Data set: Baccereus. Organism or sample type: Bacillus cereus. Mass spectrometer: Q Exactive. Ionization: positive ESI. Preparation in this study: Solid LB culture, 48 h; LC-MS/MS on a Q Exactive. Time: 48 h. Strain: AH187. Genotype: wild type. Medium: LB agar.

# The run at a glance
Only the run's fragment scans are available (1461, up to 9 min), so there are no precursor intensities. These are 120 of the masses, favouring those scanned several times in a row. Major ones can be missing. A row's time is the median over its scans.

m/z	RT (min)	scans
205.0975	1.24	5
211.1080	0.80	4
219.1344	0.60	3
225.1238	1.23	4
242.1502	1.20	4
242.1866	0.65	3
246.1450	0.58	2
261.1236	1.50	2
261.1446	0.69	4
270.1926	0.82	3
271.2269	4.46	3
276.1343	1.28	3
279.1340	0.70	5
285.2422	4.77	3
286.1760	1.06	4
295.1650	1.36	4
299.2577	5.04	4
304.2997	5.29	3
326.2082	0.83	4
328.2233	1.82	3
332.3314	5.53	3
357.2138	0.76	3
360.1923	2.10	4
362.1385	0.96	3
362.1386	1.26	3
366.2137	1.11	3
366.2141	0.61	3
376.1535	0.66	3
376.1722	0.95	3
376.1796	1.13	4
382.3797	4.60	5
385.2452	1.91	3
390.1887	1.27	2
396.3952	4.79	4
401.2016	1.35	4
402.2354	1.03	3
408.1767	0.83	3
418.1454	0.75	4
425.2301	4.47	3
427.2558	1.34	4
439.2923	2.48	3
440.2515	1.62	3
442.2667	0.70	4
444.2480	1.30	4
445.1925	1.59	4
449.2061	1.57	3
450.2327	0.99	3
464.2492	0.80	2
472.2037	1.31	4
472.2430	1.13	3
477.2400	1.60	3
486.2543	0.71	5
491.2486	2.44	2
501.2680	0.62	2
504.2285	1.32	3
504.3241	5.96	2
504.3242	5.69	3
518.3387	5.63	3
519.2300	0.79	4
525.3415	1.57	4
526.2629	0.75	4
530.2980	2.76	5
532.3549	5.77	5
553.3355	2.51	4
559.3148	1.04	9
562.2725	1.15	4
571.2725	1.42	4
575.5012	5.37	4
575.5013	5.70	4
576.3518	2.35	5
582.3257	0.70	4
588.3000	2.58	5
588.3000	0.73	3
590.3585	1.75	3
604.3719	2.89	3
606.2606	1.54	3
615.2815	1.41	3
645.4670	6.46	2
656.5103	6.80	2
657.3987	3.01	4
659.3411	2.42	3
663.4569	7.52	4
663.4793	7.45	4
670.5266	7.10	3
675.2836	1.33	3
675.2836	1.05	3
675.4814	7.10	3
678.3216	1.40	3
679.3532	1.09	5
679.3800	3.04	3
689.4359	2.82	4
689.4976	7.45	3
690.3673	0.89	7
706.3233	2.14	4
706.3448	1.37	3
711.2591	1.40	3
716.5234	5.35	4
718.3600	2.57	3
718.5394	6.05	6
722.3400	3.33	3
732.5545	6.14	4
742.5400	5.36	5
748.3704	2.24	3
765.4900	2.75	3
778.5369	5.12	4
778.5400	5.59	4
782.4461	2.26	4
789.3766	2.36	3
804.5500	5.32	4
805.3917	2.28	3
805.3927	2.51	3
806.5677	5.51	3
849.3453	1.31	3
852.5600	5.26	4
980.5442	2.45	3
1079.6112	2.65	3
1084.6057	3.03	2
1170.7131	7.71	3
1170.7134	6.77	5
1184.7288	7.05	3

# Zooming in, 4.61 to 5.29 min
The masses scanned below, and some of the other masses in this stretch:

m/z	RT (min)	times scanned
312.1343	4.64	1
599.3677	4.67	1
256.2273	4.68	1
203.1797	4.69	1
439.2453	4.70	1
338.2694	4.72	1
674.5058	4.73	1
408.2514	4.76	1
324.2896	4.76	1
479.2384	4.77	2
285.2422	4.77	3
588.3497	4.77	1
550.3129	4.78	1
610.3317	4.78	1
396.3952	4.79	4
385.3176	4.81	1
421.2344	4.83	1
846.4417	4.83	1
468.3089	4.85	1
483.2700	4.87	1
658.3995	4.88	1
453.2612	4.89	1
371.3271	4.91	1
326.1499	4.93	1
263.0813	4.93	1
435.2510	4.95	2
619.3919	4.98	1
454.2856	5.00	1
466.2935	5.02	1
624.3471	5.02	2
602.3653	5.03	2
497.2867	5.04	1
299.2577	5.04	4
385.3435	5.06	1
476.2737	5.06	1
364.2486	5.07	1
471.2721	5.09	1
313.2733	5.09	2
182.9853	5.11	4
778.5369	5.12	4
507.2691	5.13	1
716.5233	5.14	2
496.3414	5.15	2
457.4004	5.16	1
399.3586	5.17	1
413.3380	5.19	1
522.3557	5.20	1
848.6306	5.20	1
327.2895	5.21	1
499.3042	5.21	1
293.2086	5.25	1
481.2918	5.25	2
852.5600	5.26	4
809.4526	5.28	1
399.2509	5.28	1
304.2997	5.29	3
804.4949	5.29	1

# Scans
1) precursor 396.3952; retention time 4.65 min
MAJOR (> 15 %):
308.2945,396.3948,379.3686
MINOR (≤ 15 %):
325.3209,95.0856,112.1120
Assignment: Likely formula C24H49N3O ([M+H]+, ion C24H50N3O+). (p = 1.00). Class: Carboximidic acids and derivatives.
Assigned peaks:
- m/z 396.3948 C24H50N3O+ (precursor)
- m/z 379.3686 C24H47N2O+ (NH3 lost)
- m/z 325.3209 C20H41N2O+ (C4H9N lost)
- m/z 308.2945 C20H38NO+ (C4H12N2 lost)

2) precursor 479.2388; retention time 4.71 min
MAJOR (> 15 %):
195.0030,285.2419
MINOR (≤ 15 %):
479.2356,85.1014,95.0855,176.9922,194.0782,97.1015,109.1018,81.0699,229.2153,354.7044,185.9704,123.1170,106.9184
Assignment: Tentatively the lipid LPG 14:0 (C20H41O9P, [M+Na]+). (p = 0.59).
Assigned peaks:
- m/z 479.2356 C20H41NaO9P+ (precursor)
- m/z 285.2419 C17H33O3+
- m/z 195.0030 C3H9NaO6P+

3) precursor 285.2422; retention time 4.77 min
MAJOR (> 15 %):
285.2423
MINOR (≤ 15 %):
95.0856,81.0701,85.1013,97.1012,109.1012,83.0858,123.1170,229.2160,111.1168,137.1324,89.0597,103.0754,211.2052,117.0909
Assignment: Composition C17H33O3+; not identified further. (p = 1.00).
Assigned peaks:
- m/z 285.2423 C17H33O3+ (precursor)
- m/z 229.2160 C14H29O2+ (C3H4O lost)
- m/z 211.2052 C14H27O+ (C3H6O2 lost)
- m/z 137.1324 C10H17+
- m/z 123.1170 C9H15+
- m/z 111.1168 C8H15+
- m/z 109.1012 C8H13+
- m/z 103.0754 C5H11O2+
- m/z 97.1012 C7H13+
- m/z 95.0856 C7H11+
- m/z 85.1013 C6H13+
- m/z 83.0858 C6H11+
- m/z 81.0701 C6H9+

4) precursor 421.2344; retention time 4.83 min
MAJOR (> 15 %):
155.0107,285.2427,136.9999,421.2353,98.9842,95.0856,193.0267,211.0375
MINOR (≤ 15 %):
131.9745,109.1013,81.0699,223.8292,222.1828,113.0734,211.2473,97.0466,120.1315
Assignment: Likely the lipid LPG 14:0 (C20H41O9P, [M+H-2H2O]+). (p = 0.74).
Assigned peaks:
- m/z 421.2353 C20H38O7P+ (precursor)
- m/z 285.2427 C17H33O3+
- m/z 211.0375 C6H12O6P+
- m/z 193.0267 C6H10O5P+
- m/z 155.0107 C3H8O5P+
- m/z 136.9999 C3H6O4P+
- m/z 109.1013 C8H13+
- m/z 98.9842 H4O4P+
- m/z 95.0856 C7H11+
- m/z 81.0699 C6H9+

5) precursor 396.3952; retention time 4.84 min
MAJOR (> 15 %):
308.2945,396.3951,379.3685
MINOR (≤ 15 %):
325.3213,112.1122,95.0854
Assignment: Likely formula C24H49N3O ([M+H]+, ion C24H50N3O+). (p = 1.00). Class: Carboximidic acids and derivatives.
Assigned peaks:
- m/z 396.3951 C24H50N3O+ (precursor)
- m/z 379.3685 C24H47N2O+ (NH3 lost)
- m/z 325.3213 C20H41N2O+ (C4H9N lost)
- m/z 308.2945 C20H38NO+ (C4H12N2 lost)

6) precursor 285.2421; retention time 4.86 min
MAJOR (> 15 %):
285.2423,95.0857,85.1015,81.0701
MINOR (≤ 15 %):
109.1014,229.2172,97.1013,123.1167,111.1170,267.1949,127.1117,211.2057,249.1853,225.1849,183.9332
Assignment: Composition C17H33O3+; not identified further. (p = 1.00).
Assigned peaks:
- m/z 285.2423 C17H33O3+ (precursor)
- m/z 229.2172 C14H29O2+ (C3H4O lost)
- m/z 225.1849 C14H25O2+ (C3H8O lost)
- m/z 211.2057 C14H27O+ (C3H6O2 lost)
- m/z 127.1117 C8H15O+
- m/z 123.1167 C9H15+
- m/z 111.1170 C8H15+
- m/z 109.1014 C8H13+
- m/z 97.1013 C7H13+
- m/z 95.0857 C7H11+
- m/z 85.1015 C6H13+
- m/z 81.0701 C6H9+

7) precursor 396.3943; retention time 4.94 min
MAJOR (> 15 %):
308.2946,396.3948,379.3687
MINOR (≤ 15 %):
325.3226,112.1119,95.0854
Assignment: Likely formula C24H49N3O ([M+H]+, ion C24H50N3O+). (p = 1.00). Class: Carboximidic acids and derivatives.
Assigned peaks:
- m/z 396.3948 C24H50N3O+ (precursor)
- m/z 379.3687 C24H47N2O+ (NH3 lost)
- m/z 325.3226 C20H41N2O+ (C4H9N lost)
- m/z 308.2946 C20H38NO+ (C4H12N2 lost)

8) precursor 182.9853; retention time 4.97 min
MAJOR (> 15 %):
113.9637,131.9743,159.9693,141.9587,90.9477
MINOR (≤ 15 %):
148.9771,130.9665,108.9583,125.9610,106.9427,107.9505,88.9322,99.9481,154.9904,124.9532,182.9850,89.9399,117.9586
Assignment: Reads as iron adduct ion (FeC5H7N2O2+). (p = 0.91)

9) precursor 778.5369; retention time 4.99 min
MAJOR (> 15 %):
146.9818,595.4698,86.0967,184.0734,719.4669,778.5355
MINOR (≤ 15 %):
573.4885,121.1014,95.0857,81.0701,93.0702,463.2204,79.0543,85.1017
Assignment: Likely formula C42H78NO8P ([M+Na]+, ion C42H78NNaO8P+). (p = 0.97). Class: Glycerophospholipids.
Assigned peaks:
- m/z 778.5355 C42H78NNaO8P+ (precursor)
- m/z 573.4885 C37H65O4+
- m/z 146.9818 C2H5NaO4P+
- m/z 121.1014 C9H13+
- m/z 95.0857 C7H11+
- m/z 86.0967 C5H12N+
- m/z 81.0701 C6H9+

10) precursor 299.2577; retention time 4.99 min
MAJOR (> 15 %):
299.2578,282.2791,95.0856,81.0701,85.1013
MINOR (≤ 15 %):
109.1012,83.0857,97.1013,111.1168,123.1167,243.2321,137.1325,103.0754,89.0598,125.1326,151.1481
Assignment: Composition C18H35O3+; not identified further. (p = 1.00).
Assigned peaks:
- m/z 299.2578 C18H35O3+ (precursor)
- m/z 243.2321 C15H31O2+ (C3H4O lost)
- m/z 151.1481 C11H19+
- m/z 137.1325 C10H17+
- m/z 125.1326 C9H17+
- m/z 123.1167 C9H15+
- m/z 111.1168 C8H15+
- m/z 109.1012 C8H13+
- m/z 103.0754 C5H11O2+
- m/z 97.1013 C7H13+
- m/z 95.0856 C7H11+
- m/z 85.1013 C6H13+
- m/z 83.0857 C6H11+
- m/z 81.0701 C6H9+

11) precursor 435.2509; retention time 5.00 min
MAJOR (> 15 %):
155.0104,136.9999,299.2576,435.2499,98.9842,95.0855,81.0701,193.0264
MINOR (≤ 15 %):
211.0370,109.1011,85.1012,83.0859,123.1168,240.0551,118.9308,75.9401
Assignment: Tentatively the lipid LPG 15:0 (C21H43O9P, [M+H-2H2O]+). (p = 0.62).
Assigned peaks:
- m/z 435.2499 C21H40O7P+ (precursor)
- m/z 299.2576 C18H35O3+
- m/z 211.0370 C6H12O6P+
- m/z 193.0264 C6H10O5P+
- m/z 155.0104 C3H8O5P+
- m/z 136.9999 C3H6O4P+
- m/z 109.1011 C8H13+
- m/z 98.9842 H4O4P+
- m/z 95.0855 C7H11+
- m/z 85.1012 C6H13+
- m/z 83.0859 C6H11+
- m/z 81.0701 C6H9+

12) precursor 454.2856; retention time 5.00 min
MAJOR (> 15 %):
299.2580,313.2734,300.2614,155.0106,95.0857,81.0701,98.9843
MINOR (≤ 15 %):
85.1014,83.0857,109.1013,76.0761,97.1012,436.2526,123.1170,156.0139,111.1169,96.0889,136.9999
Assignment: Small ions: 123.1170 C9H15+, 111.1169 C8H15+, 109.1013 C8H13+, 97.1012 C7H13+, 95.0857 C7H11+, 85.1014 C6H13+, 83.0857 C6H11+, 81.0701 C6H9+, 76.0761 C3H10NO+. No formula scored well. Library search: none.

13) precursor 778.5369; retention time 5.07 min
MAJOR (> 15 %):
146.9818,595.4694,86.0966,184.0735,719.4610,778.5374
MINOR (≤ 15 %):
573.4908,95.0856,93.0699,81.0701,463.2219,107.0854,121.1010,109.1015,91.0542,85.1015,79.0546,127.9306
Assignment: Likely formula C42H78NO8P ([M+Na]+, ion C42H78NNaO8P+). (p = 0.97). Class: Glycerophospholipids.
Assigned peaks:
- m/z 778.5374 C42H78NNaO8P+ (precursor)
- m/z 719.4610 C39H69NaO8P+ (C3H9N lost)
- m/z 463.2219 C23H37NaO6P+
- m/z 146.9818 C2H5NaO4P+
- m/z 95.0856 C7H11+
- m/z 93.0699 C7H9+
- m/z 86.0966 C5H12N+
- m/z 81.0701 C6H9+

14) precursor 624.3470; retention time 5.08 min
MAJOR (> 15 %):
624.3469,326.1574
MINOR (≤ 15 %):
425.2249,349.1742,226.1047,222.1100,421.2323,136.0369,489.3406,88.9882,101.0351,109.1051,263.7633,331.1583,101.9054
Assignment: Likely formula C29H51N3O10 ([M+Na]+, ion C29H51N3NaO10+). This scan alone may not settle the call. (p = 0.82).
Assigned peaks:
- m/z 624.3469 C29H51N3NaO10+ (precursor)
- m/z 425.2249 C19H34N2NaO7+
- m/z 349.1742 C16H26N2NaO5+
- m/z 226.1047 C9H17NNaO4+
- m/z 222.1100 C10H17NNaO3+
- m/z 136.0369 C5H7NNaO2+
- m/z 101.0351 C3H5N2O2+

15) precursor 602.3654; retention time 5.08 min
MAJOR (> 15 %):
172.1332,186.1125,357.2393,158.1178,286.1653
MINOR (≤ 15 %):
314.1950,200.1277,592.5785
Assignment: Elutes with scan 14, and together they fit one molecule, C29H51N3O10, as [M+Na]+ there and [M+H]+ here. So this ion is probably C29H52N3O10+.
Assigned peaks:
- m/z 357.2393 C18H33N2O5+
- m/z 314.1950 C16H28NO5+
- m/z 286.1653 C14H24NO5+
- m/z 200.1277 C10H18NO3+
- m/z 186.1125 C9H16NO3+
- m/z 172.1332 C9H18NO2+
- m/z 158.1178 C8H16NO2+

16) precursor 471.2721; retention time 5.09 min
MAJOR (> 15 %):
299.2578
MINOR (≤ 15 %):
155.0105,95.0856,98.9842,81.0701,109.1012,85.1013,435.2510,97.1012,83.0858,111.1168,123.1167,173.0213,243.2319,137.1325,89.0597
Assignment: [M+H]+ of LPG 15:0, C21H43O9P. (p = 0.93).
Assigned peaks:
- m/z 435.2510 C21H40O7P+ (2 H2O lost)
- m/z 299.2578 C18H35O3+
- m/z 155.0105 C3H8O5P+
- m/z 109.1012 C8H13+
- m/z 98.9842 H4O4P+
- m/z 95.0856 C7H11+
- m/z 85.1013 C6H13+
- m/z 81.0701 C6H9+

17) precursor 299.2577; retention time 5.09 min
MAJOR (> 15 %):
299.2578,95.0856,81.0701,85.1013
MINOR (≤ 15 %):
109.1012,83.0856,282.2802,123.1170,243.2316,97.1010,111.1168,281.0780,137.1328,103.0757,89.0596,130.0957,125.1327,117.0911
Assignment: Tentatively the lipid MG 15:0 (C18H36O4, [M+H-H2O]+). (p = 0.62).
Assigned peaks:
- m/z 299.2578 C18H35O3+ (precursor)
- m/z 243.2316 C15H31O2+ (C3H4O lost)
- m/z 137.1328 C10H17+
- m/z 125.1327 C9H17+
- m/z 123.1170 C9H15+
- m/z 111.1168 C8H15+
- m/z 109.1012 C8H13+
- m/z 103.0757 C5H11O2+
- m/z 97.1010 C7H13+
- m/z 95.0856 C7H11+
- m/z 85.1013 C6H13+
- m/z 83.0856 C6H11+
- m/z 81.0701 C6H9+

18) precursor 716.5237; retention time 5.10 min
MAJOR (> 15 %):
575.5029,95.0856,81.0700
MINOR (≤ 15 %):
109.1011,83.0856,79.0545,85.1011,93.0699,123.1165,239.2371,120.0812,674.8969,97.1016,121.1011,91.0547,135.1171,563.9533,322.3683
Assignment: phosphatidylethanolamine; PE 34:2; C39H74NO8P; [M+H]+. Only the total of carbons and double bonds is known.
Assigned peaks:
- m/z 575.5029 C37H67O4+
- m/z 109.1011 C8H13+
- m/z 95.0856 C7H11+
- m/z 93.0699 C7H9+
- m/z 85.1011 C6H13+
- m/z 83.0856 C6H11+
- m/z 81.0700 C6H9+
- m/z 79.0545 C6H7+

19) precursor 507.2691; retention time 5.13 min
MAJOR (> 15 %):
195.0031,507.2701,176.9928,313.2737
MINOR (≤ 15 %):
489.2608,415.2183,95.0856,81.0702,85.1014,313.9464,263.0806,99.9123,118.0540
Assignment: [M+Na]+ of LPG 16:0, C22H45O9P. (p = 0.92).
Assigned peaks:
- m/z 507.2701 C22H45NaO9P+ (precursor)
- m/z 489.2608 C22H43NaO8P+ (H2O lost)
- m/z 313.2737 C19H37O3+
- m/z 195.0031 C3H9NaO6P+
- m/z 176.9928 C3H7NaO5P+
- m/z 95.0856 C7H11+
- m/z 81.0702 C6H9+

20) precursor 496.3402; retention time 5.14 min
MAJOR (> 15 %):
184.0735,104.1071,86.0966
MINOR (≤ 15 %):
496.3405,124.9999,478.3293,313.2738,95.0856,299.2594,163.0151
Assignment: Level 3: LPC 16:0 | C24H50NO7P | [M+H]+.
Assigned peaks:
- m/z 496.3405 C24H51NO7P+ (precursor)
- m/z 478.3293 C24H49NO6P+ (H2O lost)
- m/z 184.0735 C5H15NO4P+
- m/z 124.9999 C2H6O4P+
- m/z 104.1071 C5H14NO+
- m/z 86.0966 C5H12N+

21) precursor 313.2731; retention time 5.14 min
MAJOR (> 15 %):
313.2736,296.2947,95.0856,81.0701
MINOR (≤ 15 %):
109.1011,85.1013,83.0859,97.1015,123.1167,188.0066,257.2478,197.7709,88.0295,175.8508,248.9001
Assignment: Composition C19H37O3+; not identified further.

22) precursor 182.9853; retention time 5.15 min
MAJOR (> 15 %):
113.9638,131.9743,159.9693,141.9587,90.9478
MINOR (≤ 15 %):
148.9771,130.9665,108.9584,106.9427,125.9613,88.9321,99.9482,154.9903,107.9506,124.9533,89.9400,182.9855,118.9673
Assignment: Reads as iron adduct ion (FeC5H7N2O2+). (p = 0.91)

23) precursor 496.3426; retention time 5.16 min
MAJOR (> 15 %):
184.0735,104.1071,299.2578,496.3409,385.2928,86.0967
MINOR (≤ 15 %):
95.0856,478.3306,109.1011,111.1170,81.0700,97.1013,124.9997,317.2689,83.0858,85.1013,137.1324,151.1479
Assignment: Composition C24H51NO7P+; not identified further. (p = 0.98). Class: Glycerophospholipids. This scan alone may not settle the call.
Assigned peaks:
- m/z 496.3409 C24H51NO7P+ (precursor)
- m/z 478.3306 C24H49NO6P+ (H2O lost)
- m/z 299.2578 C18H35O3+
- m/z 184.0735 C5H15NO4P+
- m/z 124.9997 C2H6O4P+
- m/z 111.1170 C8H15+
- m/z 109.1011 C8H13+
- m/z 104.1071 C5H14NO+
- m/z 97.1013 C7H13+
- m/z 95.0856 C7H11+
- m/z 86.0967 C5H12N+
- m/z 81.0700 C6H9+

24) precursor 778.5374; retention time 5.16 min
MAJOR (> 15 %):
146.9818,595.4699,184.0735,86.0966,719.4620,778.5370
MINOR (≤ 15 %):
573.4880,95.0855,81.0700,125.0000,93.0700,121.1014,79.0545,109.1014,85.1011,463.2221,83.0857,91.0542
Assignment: Likely formula C42H78NO8P ([M+Na]+, ion C42H78NNaO8P+). (p = 0.97). Class: Glycerophospholipids.
Assigned peaks:
- m/z 778.5370 C42H78NNaO8P+ (precursor)
- m/z 719.4620 C39H69NaO8P+ (C3H9N lost)
- m/z 146.9818 C2H5NaO4P+
- m/z 121.1014 C9H13+
- m/z 95.0855 C7H11+
- m/z 93.0700 C7H9+
- m/z 86.0966 C5H12N+
- m/z 81.0700 C6H9+
- m/z 79.0545 C6H7+

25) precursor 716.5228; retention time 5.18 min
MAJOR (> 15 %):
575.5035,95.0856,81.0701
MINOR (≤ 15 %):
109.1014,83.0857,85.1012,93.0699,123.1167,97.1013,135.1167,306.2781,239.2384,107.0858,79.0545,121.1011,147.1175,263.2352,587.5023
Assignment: Fragments are those of a phosphatidylethanolamine. Mass fits PE 34:2, C39H74NO8P, as [M+H]+. Sum composition; the individual chains are not resolved.
Assigned peaks:
- m/z 575.5035 C37H67O4+
- m/z 306.2781 C20H36NO+
- m/z 135.1167 C10H15+
- m/z 123.1167 C9H15+
- m/z 109.1014 C8H13+
- m/z 97.1013 C7H13+
- m/z 95.0856 C7H11+
- m/z 93.0699 C7H9+
- m/z 85.1012 C6H13+
- m/z 83.0857 C6H11+
- m/z 81.0701 C6H9+

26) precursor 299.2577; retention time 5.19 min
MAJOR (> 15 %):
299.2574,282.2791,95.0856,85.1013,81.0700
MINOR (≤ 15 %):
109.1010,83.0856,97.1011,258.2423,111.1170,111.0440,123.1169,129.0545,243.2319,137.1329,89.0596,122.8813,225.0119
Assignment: Composition C18H35O3+; not identified further. (p = 1.00).
Assigned peaks:
- m/z 299.2574 C18H35O3+ (precursor)
- m/z 243.2319 C15H31O2+ (C3H4O lost)
- m/z 137.1329 C10H17+
- m/z 129.0545 C6H9O3+
- m/z 123.1169 C9H15+
- m/z 111.1170 C8H15+
- m/z 111.0440 C6H7O2+
- m/z 109.1010 C8H13+
- m/z 97.1011 C7H13+
- m/z 95.0856 C7H11+
- m/z 85.1013 C6H13+
- m/z 83.0856 C6H11+
- m/z 81.0700 C6H9+

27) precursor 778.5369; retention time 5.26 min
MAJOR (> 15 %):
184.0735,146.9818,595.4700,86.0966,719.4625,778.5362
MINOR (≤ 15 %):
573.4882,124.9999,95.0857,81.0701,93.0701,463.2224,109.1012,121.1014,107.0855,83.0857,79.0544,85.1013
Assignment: Composition C42H78NNaO8P+; not identified further. (p = 0.97). Class: Glycerophospholipids.
Assigned peaks:
- m/z 778.5362 C42H78NNaO8P+ (precursor)
- m/z 719.4625 C39H69NaO8P+ (C3H9N lost)
- m/z 146.9818 C2H5NaO4P+
- m/z 95.0857 C7H11+
- m/z 93.0701 C7H9+
- m/z 86.0966 C5H12N+
- m/z 81.0701 C6H9+

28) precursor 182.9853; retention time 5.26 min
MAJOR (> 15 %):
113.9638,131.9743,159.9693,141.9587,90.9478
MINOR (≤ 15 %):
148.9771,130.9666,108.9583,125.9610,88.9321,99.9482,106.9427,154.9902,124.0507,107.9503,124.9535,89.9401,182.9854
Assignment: Reads as iron adduct ion (FeC5H7N2O2+). (p = 0.91)

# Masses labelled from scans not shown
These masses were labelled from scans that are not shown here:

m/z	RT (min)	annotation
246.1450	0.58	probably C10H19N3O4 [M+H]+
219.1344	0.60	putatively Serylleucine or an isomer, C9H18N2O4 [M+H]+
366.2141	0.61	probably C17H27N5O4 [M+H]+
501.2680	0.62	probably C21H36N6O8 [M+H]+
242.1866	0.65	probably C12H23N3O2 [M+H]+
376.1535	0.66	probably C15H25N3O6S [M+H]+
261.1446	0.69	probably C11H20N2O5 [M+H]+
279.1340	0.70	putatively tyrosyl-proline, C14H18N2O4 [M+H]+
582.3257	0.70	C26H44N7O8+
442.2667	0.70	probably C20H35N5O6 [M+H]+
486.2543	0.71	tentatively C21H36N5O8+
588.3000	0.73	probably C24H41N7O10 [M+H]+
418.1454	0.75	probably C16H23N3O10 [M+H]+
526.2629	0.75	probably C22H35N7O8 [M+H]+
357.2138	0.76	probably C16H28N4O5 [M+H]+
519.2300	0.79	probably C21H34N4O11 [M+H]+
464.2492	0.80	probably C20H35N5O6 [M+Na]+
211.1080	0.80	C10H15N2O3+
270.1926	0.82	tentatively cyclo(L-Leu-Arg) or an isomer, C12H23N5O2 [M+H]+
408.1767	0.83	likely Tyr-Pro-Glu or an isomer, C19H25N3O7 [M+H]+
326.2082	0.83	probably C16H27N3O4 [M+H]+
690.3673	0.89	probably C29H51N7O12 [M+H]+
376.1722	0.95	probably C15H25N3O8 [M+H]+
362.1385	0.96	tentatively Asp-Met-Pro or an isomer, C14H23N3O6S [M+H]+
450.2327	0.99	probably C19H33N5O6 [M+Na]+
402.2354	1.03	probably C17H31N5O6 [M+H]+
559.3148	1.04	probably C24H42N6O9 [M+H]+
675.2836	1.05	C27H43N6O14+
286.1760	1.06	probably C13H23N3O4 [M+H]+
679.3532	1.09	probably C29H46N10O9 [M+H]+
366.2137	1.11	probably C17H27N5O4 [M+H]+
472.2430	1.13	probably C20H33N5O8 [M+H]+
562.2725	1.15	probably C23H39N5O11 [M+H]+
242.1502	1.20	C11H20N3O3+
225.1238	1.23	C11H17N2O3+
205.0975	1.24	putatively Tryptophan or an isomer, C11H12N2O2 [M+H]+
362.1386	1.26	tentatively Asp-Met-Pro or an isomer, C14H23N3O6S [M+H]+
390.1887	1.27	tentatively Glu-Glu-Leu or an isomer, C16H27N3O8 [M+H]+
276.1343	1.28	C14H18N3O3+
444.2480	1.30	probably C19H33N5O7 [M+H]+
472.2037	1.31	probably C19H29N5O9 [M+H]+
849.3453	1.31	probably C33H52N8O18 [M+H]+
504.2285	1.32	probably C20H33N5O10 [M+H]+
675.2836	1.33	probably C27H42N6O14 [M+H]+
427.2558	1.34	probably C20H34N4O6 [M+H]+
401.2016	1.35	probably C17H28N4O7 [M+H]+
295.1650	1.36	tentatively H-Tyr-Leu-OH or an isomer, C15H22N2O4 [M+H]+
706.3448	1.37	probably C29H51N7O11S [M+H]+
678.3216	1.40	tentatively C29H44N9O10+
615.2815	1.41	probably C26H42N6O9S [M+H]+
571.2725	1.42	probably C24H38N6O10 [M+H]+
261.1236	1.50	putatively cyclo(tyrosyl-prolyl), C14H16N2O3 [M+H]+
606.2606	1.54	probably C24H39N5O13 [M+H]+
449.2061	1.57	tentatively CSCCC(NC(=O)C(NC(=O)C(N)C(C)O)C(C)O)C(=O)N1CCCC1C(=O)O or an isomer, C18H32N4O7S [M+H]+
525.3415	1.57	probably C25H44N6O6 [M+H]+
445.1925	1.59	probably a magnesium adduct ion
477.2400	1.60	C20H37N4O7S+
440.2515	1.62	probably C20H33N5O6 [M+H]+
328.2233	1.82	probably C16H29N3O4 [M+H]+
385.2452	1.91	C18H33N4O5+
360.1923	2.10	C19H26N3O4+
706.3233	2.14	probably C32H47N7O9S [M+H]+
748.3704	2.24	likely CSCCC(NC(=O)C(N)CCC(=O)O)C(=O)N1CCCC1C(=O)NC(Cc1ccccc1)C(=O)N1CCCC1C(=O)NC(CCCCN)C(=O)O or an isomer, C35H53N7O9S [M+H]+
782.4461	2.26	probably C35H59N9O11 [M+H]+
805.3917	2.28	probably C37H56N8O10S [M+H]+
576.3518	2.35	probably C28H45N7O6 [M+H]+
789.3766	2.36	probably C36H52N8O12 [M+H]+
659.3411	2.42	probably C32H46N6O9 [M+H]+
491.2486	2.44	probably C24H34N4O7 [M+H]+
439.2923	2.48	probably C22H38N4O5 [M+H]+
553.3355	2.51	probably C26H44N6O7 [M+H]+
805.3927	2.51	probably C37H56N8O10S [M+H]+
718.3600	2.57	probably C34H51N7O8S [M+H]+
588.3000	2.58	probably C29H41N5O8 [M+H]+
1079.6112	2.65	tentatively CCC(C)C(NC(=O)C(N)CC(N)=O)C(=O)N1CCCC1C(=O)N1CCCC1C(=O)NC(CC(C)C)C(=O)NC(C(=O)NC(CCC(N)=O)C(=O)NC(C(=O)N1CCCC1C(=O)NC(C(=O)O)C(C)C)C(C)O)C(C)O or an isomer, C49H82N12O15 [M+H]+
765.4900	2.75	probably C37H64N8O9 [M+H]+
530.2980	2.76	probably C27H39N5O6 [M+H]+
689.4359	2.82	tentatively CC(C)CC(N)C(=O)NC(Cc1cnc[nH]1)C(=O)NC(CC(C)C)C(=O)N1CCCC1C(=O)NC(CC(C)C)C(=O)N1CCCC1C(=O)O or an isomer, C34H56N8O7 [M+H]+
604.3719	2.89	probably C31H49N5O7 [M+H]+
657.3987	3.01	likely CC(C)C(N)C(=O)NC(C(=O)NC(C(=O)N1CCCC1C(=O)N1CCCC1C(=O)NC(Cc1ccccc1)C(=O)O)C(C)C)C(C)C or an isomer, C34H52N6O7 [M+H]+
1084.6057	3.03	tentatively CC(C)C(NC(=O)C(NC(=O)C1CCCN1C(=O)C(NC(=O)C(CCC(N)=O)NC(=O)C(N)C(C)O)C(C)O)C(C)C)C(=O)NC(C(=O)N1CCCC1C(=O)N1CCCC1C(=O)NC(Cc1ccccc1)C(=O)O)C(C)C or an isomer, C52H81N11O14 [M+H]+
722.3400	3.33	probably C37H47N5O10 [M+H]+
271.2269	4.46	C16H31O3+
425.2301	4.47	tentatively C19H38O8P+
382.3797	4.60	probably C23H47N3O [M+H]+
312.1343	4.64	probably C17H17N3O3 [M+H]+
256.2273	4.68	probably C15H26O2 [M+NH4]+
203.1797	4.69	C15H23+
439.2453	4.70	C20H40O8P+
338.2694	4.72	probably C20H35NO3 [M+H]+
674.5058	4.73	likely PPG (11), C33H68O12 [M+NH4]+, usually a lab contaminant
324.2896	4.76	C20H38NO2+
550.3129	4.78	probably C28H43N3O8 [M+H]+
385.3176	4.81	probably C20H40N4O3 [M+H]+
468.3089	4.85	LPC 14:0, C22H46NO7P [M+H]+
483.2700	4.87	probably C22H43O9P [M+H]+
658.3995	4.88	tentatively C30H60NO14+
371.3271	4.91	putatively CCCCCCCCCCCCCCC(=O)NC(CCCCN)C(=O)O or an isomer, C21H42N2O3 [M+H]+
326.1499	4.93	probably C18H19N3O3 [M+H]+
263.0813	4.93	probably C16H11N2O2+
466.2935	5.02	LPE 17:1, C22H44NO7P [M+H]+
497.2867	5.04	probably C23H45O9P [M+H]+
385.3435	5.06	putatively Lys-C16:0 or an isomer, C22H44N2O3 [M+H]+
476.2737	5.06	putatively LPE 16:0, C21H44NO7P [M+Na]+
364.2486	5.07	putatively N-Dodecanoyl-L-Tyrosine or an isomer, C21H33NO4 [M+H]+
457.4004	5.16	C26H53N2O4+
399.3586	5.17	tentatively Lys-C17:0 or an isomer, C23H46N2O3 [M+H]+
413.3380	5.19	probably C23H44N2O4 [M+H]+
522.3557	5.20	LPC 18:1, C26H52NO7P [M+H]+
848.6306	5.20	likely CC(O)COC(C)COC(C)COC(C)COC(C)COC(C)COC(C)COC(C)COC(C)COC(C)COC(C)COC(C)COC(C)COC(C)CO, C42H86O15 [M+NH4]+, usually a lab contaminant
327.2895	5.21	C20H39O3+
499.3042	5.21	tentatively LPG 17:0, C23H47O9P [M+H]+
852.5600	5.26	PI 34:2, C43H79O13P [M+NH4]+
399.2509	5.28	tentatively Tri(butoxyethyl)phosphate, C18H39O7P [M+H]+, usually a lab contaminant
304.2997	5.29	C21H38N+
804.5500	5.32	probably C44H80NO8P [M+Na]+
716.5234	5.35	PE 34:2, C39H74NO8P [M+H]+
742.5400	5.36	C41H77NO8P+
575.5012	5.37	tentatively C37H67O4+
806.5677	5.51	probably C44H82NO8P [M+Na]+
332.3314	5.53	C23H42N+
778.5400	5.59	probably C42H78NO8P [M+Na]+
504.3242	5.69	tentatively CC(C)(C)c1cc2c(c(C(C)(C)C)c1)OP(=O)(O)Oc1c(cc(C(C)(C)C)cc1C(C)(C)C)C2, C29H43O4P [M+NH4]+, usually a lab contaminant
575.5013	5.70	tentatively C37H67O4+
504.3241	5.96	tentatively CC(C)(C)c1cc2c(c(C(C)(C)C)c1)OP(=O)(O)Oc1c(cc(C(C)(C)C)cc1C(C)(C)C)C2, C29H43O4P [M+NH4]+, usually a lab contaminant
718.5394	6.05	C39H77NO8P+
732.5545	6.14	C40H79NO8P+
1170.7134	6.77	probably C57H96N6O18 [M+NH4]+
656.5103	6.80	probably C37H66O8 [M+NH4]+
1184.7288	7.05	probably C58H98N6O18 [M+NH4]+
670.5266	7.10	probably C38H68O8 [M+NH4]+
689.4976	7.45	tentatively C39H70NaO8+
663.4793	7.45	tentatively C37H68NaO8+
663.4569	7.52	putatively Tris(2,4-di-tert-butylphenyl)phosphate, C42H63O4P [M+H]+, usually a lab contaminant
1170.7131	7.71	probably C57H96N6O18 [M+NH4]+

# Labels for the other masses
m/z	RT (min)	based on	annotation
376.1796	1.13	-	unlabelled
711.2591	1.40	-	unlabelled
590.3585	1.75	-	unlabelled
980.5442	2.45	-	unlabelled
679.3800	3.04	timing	probably [M+Na]+ of the molecule that gives 657.3987 (C34H52N6O7)
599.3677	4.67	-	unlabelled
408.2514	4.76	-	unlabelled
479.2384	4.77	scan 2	tentatively LPG 14:0, C20H41O9P [M+Na]+
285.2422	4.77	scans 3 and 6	C17H33O3+
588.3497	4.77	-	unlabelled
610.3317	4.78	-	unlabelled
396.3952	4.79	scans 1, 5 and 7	probably C24H49N3O [M+H]+
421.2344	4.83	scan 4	likely LPG 14:0, C20H41O9P [M+H-2H2O]+
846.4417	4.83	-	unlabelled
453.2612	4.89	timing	probably [M+H-H2O]+ of the molecule that gives 435.2510 (tentatively LPG 15:0)
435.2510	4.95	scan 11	tentatively LPG 15:0, C21H43O9P [M+H-2H2O]+
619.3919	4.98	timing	probably [M+NH4]+ of the molecule that gives 624.3471 (C29H51N3O10)
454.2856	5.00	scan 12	unlabelled
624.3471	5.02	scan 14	probably C29H51N3O10 [M+Na]+
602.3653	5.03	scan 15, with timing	probably [M+H]+ of the molecule that gives 624.3471 (C29H51N3O10)
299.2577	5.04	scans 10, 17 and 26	tentatively MG 15:0, C18H36O4 [M+H-H2O]+
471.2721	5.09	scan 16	LPG 15:0, C21H43O9P [M+H]+
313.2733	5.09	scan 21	probably C19H37O3+
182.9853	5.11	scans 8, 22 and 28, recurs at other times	probably an iron adduct ion (perhaps background, or a peak's tail)
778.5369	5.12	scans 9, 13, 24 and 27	probably C42H78NO8P [M+Na]+
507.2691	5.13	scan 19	LPG 16:0, C22H45O9P [M+Na]+
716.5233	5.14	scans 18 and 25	PE 34:2, C39H74NO8P [M+H]+
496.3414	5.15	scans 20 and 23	LPC 16:0, C24H50NO7P [M+H]+
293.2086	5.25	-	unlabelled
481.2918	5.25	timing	probably [M+H-H2O]+ of the molecule that gives 499.3042 (tentatively LPG 17:0)
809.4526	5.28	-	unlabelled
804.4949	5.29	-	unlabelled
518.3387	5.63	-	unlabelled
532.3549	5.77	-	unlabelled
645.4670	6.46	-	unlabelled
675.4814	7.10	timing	probably [M+Na]+ of the molecule that gives 670.5266 (C38H68O8)

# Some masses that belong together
- At 3.01 min, 2 masses probably come from one molecule, likely CC(C)C(N)C(=O)NC(C(=O)NC(C(=O)N1CCCC1C(=O)N1CCCC1C(=O)NC(Cc1ccccc1)C(=O)O)C(C)C)C(C)C or an isomer (C34H52N6O7): 657.3987 [M+H]+ and 679.3800 [M+Na]+.
- At 4.95 min, 2 masses probably come from one molecule, tentatively LPG 15:0 (C21H43O9P): 435.2510 [M+H-2H2O]+ and 453.2612 [M+H-H2O]+.
- At 5.02 min, 3 masses probably come from one molecule, C29H51N3O10: 624.3471 [M+Na]+, 602.3653 [M+H]+ and 619.3919 [M+NH4]+.
- At 5.21 min, 2 masses probably come from one molecule, tentatively LPG 17:0 (C23H47O9P): 499.3042 [M+H]+ and 481.2918 [M+H-H2O]+.
- At 7.10 min, 2 masses probably come from one molecule, C38H68O8: 670.5266 [M+NH4]+ and 675.4814 [M+Na]+.